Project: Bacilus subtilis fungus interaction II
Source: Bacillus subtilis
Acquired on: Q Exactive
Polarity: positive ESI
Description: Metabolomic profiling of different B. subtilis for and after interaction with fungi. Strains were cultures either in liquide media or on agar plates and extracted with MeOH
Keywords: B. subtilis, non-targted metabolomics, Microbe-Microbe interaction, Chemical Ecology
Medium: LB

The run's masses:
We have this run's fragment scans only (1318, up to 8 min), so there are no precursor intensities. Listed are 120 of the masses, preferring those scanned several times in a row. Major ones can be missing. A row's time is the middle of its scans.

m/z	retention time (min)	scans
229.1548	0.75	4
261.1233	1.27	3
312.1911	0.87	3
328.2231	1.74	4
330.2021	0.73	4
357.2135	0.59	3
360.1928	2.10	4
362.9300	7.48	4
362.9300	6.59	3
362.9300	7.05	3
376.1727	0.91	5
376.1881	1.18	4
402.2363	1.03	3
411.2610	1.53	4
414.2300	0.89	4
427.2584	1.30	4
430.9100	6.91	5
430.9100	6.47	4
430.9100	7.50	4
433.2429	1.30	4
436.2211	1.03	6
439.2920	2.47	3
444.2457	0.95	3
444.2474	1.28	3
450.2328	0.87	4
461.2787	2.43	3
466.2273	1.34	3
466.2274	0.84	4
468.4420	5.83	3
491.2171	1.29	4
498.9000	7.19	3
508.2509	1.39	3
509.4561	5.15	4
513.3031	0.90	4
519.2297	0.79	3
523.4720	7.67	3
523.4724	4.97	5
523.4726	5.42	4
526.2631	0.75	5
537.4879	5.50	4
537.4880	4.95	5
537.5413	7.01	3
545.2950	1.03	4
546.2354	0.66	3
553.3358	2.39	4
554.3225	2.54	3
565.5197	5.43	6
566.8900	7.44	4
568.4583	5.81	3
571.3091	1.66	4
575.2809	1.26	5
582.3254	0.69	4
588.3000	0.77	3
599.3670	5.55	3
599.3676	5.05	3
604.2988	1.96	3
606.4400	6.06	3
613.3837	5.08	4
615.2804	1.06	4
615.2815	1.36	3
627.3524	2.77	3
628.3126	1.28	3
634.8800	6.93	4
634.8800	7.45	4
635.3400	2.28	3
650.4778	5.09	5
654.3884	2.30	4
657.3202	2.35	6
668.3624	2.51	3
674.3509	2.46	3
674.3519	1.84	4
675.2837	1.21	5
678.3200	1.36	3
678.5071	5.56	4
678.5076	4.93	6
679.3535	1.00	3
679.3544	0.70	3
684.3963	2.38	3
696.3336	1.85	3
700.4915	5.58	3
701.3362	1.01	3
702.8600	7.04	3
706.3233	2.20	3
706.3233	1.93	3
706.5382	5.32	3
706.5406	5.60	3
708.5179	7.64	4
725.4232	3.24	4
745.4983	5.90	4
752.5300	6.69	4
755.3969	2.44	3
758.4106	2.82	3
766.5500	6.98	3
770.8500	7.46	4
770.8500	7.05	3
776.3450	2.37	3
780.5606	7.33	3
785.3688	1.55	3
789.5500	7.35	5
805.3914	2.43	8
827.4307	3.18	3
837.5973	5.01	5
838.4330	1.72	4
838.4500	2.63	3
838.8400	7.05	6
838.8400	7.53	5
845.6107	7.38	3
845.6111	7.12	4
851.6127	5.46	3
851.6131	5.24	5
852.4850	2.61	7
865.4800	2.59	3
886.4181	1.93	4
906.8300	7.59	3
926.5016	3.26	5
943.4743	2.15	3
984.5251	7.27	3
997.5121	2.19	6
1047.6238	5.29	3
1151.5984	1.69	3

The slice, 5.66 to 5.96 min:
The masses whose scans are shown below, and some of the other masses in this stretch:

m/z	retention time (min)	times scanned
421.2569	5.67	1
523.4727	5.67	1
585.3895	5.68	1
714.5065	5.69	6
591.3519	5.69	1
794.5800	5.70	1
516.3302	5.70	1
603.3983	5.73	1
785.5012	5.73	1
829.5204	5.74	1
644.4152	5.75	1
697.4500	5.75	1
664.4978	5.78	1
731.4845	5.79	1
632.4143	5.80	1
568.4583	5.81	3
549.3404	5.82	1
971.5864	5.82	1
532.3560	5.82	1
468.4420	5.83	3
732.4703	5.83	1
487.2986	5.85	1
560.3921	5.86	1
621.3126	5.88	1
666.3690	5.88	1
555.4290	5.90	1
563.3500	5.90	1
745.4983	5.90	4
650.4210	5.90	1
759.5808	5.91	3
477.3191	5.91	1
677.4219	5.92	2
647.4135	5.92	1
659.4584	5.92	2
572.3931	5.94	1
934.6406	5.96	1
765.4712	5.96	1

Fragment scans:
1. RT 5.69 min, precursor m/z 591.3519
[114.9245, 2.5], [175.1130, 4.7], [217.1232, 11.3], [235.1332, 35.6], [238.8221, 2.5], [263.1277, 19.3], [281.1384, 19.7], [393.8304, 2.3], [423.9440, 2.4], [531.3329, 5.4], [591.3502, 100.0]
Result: Ranked ion formulas (unconfirmed): C33H51O9+ 0.12.

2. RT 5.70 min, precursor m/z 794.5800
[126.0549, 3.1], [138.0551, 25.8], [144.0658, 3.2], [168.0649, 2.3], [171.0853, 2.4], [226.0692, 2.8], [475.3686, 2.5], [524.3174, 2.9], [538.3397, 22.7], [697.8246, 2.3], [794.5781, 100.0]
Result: Low-mass fragments fit 144.0658 C6H10NO3+, 138.0551 C7H8NO2+, 126.0549 C6H8NO2+.

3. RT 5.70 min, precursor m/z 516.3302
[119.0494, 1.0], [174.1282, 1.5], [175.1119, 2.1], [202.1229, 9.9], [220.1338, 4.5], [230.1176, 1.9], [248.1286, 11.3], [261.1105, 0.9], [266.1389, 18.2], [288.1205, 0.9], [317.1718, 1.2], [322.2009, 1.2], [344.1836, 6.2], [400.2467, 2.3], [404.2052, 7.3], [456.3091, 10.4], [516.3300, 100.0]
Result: Mass differences fit C2H4O2 to 456.3091. Low-mass fragments fit 174.1282 C12H16N+. Ranked ion formulas (unconfirmed): C23H51NO9P+ 0.36; C28H47NNaO6+ 0.18.

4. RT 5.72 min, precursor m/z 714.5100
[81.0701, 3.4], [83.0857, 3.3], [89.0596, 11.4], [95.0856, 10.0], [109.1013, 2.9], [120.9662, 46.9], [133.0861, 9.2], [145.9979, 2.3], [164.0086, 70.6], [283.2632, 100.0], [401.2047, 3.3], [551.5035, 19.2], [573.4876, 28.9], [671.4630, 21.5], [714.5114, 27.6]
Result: Low-mass fragments fit 133.0861 C6H13O3+, 95.0856 C7H11+, 89.0596 C4H9O2+.

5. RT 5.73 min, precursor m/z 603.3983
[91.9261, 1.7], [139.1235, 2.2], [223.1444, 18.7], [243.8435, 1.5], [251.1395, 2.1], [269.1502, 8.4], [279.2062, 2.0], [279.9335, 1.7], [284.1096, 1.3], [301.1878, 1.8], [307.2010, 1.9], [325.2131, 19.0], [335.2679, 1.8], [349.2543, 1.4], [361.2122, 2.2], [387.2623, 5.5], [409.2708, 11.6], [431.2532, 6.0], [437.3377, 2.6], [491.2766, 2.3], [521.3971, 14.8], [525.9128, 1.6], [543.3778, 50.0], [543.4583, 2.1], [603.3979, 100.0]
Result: Ion formula probably C32H56N2NaO7+.
Assigned peaks: 139.1235 = C8H15N2+; 223.1444 = C12H19N2O2+; 251.1395 = C13H19N2O3+; 269.1502 = C13H21N2O4+; 325.2131 = C17H29N2O4+; 361.2122 = C20H29N2O4+; 387.2623 = C21H36N2NaO3+; 431.2532 = C22H36N2NaO5+; 437.3377 = C25H45N2O4+; 521.3971 = C30H53N2O5+; 543.3778 = C30H52N2NaO5+; 603.3979 = C32H56N2NaO7+ precursor

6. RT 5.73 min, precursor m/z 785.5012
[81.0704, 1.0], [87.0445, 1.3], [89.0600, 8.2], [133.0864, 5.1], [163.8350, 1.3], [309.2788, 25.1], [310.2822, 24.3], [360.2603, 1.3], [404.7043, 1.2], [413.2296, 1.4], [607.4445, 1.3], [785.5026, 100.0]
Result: Low-mass fragments fit 133.0864 C6H13O3+, 89.0600 C4H9O2+, 87.0445 C4H7O2+. Commonly read as 133.0864 (polyethylene glycol unit), 89.0600 (polyethylene glycol unit), though other structures fit.

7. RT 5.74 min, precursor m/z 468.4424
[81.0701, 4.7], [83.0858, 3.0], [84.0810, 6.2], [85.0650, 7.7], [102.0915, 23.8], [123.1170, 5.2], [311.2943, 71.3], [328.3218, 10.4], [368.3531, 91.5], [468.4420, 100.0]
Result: Likely CCCCCCCCCCCCCCCCCC(=O)OCCN1C(C)(C)CC(O)CC1(C)C or a close isomer (C29H57NO3, [M+H]+).
Assigned peaks: 81.0701 = C6H9+; 84.0810 = C5H10N+; 85.0650 = C5H9O+; 102.0915 = C5H12NO+; 123.1170 = C9H15+; 311.2943 = C20H39O2+; 328.3218 = C20H42NO2+; 368.3531 = C23H46NO2+; 468.4420 = C29H58NO3+ precursor

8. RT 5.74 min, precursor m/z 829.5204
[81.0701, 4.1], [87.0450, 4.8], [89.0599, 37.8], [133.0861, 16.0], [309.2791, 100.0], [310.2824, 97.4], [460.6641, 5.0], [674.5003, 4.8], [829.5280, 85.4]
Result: Low-mass fragments fit 133.0861 C6H13O3+, 89.0599 C4H9O2+. Commonly read as 133.0861 (polyethylene glycol unit), 89.0599 (polyethylene glycol unit), though other structures fit.

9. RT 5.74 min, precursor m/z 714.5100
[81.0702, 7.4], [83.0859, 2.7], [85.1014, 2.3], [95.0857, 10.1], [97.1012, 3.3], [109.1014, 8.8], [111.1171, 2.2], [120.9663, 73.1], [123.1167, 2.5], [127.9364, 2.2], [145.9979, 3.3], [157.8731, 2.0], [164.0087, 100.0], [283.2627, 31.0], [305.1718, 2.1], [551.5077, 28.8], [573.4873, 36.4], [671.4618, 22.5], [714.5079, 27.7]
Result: Low-mass fragments fit 109.1014 C8H13+, 95.0857 C7H11+, 81.0702 C6H9+.

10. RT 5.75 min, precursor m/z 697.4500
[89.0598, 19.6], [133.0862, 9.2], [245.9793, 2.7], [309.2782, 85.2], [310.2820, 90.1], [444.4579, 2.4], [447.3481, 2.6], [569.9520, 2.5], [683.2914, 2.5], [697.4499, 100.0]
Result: Low-mass fragments fit 133.0862 C6H13O3+, 89.0598 C4H9O2+. Commonly read as 89.0598 (polyethylene glycol unit), though other structures fit.

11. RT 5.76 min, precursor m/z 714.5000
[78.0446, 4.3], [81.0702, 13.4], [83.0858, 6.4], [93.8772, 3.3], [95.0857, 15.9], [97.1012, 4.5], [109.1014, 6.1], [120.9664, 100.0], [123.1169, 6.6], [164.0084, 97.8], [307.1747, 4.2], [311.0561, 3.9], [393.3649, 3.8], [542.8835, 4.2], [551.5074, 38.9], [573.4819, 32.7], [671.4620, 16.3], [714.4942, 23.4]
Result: Mass differences fit C2H8NO4P to 573.4819. Low-mass fragments fit 123.1169 C9H15+, 109.1014 C8H13+, 95.0857 C7H11+, 83.0858 C6H11+, 81.0702 C6H9+.

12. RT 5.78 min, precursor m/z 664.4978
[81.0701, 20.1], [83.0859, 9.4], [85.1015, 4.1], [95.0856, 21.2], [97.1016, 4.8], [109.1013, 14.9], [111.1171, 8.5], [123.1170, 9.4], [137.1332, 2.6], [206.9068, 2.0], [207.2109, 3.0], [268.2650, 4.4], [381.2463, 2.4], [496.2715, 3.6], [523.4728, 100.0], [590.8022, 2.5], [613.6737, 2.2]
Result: Low-mass fragments fit 123.1170 C9H15+, 111.1171 C8H15+, 109.1013 C8H13+, 95.0856 C7H11+, 83.0859 C6H11+, 81.0701 C6H9+. Ranked ion formulas (unconfirmed): C39H70NO5S+ 0.11.

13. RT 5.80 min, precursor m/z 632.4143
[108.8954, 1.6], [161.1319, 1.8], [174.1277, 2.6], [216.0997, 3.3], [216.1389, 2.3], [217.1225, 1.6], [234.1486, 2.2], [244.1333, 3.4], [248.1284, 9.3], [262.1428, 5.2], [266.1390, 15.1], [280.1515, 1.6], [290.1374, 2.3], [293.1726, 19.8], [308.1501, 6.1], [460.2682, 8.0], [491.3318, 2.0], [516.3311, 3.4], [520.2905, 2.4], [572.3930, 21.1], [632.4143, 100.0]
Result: Ion formula probably C34H59NNaO8+.
Assigned peaks: 161.1319 = C12H17+; 174.1277 = C12H16N+; 216.0997 = C11H15NNaO2+; 216.1389 = C14H18NO+; 217.1225 = C14H17O2+; 234.1486 = C14H20NO2+; 244.1333 = C15H18NO2+; 248.1284 = C14H18NO3+; 266.1390 = C14H20NO4+; 280.1515 = C13H23NNaO4+; 290.1374 = C14H21NNaO4+; 293.1726 = C15H26NaO4+; 308.1501 = C16H22NO5+; 460.2682 = C24H39NNaO6+; 516.3311 = C28H47NNaO6+; 520.2905 = C26H43NNaO8+; 572.3930 = C32H55NNaO6+; 632.4143 = C34H59NNaO8+ precursor

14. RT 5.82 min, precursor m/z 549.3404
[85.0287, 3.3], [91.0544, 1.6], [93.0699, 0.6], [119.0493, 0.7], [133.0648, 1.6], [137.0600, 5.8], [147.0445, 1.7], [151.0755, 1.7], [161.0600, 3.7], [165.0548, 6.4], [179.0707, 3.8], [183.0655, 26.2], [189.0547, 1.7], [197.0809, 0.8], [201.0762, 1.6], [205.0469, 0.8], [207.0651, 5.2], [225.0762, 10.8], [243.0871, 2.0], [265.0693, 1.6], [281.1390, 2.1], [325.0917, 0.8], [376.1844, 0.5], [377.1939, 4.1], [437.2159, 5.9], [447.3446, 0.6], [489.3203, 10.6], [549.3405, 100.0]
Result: Mass differences fit C2H4O2 to 489.3203. Low-mass fragments fit 137.0600 C8H9O2+, 91.0544 C7H7+, 85.0287 C4H5O2+.

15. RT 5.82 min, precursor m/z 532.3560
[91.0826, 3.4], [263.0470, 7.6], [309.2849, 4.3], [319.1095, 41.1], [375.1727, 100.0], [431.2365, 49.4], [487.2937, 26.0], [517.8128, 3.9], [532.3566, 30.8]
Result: Ranked ion formulas (unconfirmed): C31H51NO4P+ 0.77. The first would be C31H50NO4P as [M+H]+. If C31H51NO4P+: assigned product ions: 431.2365 C25H36O4P+, 375.1727 C21H28O4P+, 319.1095 C17H20O4P+, 263.0470 C13H12O4P+.

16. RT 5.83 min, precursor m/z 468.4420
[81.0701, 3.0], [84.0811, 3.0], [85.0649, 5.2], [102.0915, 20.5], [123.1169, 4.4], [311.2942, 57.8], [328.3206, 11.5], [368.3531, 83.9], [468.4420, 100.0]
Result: Likely CCCCCCCCCCCCCCCCCC(=O)OCCN1C(C)(C)CC(O)CC1(C)C or a close isomer (C29H57NO3, [M+H]+).
Assigned peaks: 85.0649 = C5H9O+; 102.0915 = C5H12NO+; 123.1169 = C9H15+; 311.2942 = C20H39O2+; 328.3206 = C20H42NO2+; 368.3531 = C23H46NO2+; 468.4420 = C29H58NO3+ precursor

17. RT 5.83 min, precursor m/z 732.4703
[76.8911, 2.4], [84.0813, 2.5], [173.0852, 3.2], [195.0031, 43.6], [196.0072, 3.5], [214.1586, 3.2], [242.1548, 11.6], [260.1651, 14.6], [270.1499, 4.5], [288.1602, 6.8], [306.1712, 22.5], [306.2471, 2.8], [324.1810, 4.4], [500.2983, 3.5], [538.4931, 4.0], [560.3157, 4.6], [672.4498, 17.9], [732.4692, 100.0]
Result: Mass differences fit C2H4O2 to 672.4498. Low-mass fragments fit 84.0813 C5H10N+.

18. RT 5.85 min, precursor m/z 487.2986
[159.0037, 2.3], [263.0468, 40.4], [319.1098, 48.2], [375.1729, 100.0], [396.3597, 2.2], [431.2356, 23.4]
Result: Tentatively CC(C)(C)c1cc2c(c(C(C)(C)C)c1)OP(=O)(O)Oc1c(cc(C(C)(C)C)cc1C(C)(C)C)C2 (C29H43O4P, [M+H]+).
Structure candidates for C29H43O4P [M+H]+, most likely first: CC(C)(C)c1cc2c(c(C(C)(C)C)c1)OP(=O)(O)Oc1c(cc(C(C)(C)C)cc1C(C)(C)C)C2 0.54; CC(C)(C)c1ccc2c(C(C)(C)C)c1Cc1c(C(C)(C)C)ccc(c1C(C)(C)C)OP(=O)(O)O2 0.04; COP1(=O)Oc2c(cc(C(C)(C)C)cc2C(C)(C)C)-c2cc(C(C)(C)C)cc(C(C)(C)C)c2O1 0.04; CC(C)(C)c1cc2c(c(C(C)(C)C)c1)Cc1c(cc(C(C)(C)C)cc1C(C)(C)C)OP(=O)(O)O2 0.04; something else 0.34
Assigned peaks: 263.0468 = C13H12O4P+; 319.1098 = C17H20O4P+; 375.1729 = C21H28O4P+; 431.2356 = C25H36O4P+

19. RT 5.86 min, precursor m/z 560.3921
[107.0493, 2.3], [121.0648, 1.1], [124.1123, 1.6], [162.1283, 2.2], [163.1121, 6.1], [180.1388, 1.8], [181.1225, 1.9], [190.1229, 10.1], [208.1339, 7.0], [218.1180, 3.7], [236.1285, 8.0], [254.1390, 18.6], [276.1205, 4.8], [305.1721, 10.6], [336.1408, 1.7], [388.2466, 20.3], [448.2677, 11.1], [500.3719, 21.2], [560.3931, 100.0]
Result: Ion formula probably C31H55NNaO6+.
Assigned peaks: 107.0493 = C7H7O+; 121.0648 = C8H9O+; 124.1123 = C8H14N+; 162.1283 = C11H16N+; 163.1121 = C11H15O+; 180.1388 = C11H18NO+; 181.1225 = C11H17O2+; 190.1229 = C12H16NO+; 208.1339 = C12H18NO2+; 218.1180 = C13H16NO2+; 236.1285 = C13H18NO3+; 254.1390 = C13H20NO4+; 276.1205 = C13H19NNaO4+; 305.1721 = C16H26NaO4+; 388.2466 = C21H35NNaO4+; 448.2677 = C23H39NNaO6+; 500.3719 = C29H51NNaO4+; 560.3931 = C31H55NNaO6+ precursor

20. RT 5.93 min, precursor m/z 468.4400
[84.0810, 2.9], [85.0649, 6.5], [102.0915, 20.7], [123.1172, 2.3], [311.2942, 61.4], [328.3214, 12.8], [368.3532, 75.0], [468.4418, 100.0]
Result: Likely CCCCCCCCCCCCCCCCCC(=O)OCCN1C(C)(C)CC(O)CC1(C)C or a close isomer (C29H57NO3, [M+H]+). Likely class: Fatty Acyls.
Assigned peaks: 85.0649 = C5H9O+; 102.0915 = C5H12NO+; 311.2942 = C20H39O2+; 328.3214 = C20H42NO2+; 368.3532 = C23H46NO2+; 468.4418 = C29H58NO3+ precursor

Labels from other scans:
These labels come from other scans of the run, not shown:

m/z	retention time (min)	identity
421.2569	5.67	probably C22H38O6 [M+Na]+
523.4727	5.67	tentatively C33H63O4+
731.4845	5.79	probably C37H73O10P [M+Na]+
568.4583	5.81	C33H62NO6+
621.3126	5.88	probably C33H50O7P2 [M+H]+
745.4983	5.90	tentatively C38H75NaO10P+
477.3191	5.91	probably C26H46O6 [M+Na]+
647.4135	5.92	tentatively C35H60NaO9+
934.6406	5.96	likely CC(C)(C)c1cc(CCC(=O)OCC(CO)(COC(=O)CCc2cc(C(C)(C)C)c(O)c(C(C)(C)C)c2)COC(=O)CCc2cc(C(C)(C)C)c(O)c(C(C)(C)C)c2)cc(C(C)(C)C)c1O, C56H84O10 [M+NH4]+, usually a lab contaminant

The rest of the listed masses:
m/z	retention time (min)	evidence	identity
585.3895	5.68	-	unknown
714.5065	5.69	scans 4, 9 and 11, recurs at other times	unknown (perhaps background, or a peak's tail)
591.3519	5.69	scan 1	unknown
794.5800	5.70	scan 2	unknown
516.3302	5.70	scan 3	unknown
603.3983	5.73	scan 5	tentatively C32H56N2NaO7+
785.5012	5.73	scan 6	unknown
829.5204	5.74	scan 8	unknown
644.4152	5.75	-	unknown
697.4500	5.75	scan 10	unknown
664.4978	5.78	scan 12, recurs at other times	unknown (perhaps background, or a peak's tail)
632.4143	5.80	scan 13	tentatively C34H59NNaO8+
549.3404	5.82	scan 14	unknown
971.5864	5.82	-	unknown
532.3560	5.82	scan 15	unknown
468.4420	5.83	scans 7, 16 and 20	likely CCCCCCCCCCCCCCCCCC(=O)OCCN1C(C)(C)CC(O)CC1(C)C or an isomer, C29H57NO3 [M+H]+, usually a lab contaminant
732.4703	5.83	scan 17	unknown
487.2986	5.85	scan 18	tentatively CC(C)(C)c1cc2c(c(C(C)(C)C)c1)OP(=O)(O)Oc1c(cc(C(C)(C)C)cc1C(C)(C)C)C2, C29H43O4P [M+H]+, usually a lab contaminant
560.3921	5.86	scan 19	tentatively C31H55NNaO6+
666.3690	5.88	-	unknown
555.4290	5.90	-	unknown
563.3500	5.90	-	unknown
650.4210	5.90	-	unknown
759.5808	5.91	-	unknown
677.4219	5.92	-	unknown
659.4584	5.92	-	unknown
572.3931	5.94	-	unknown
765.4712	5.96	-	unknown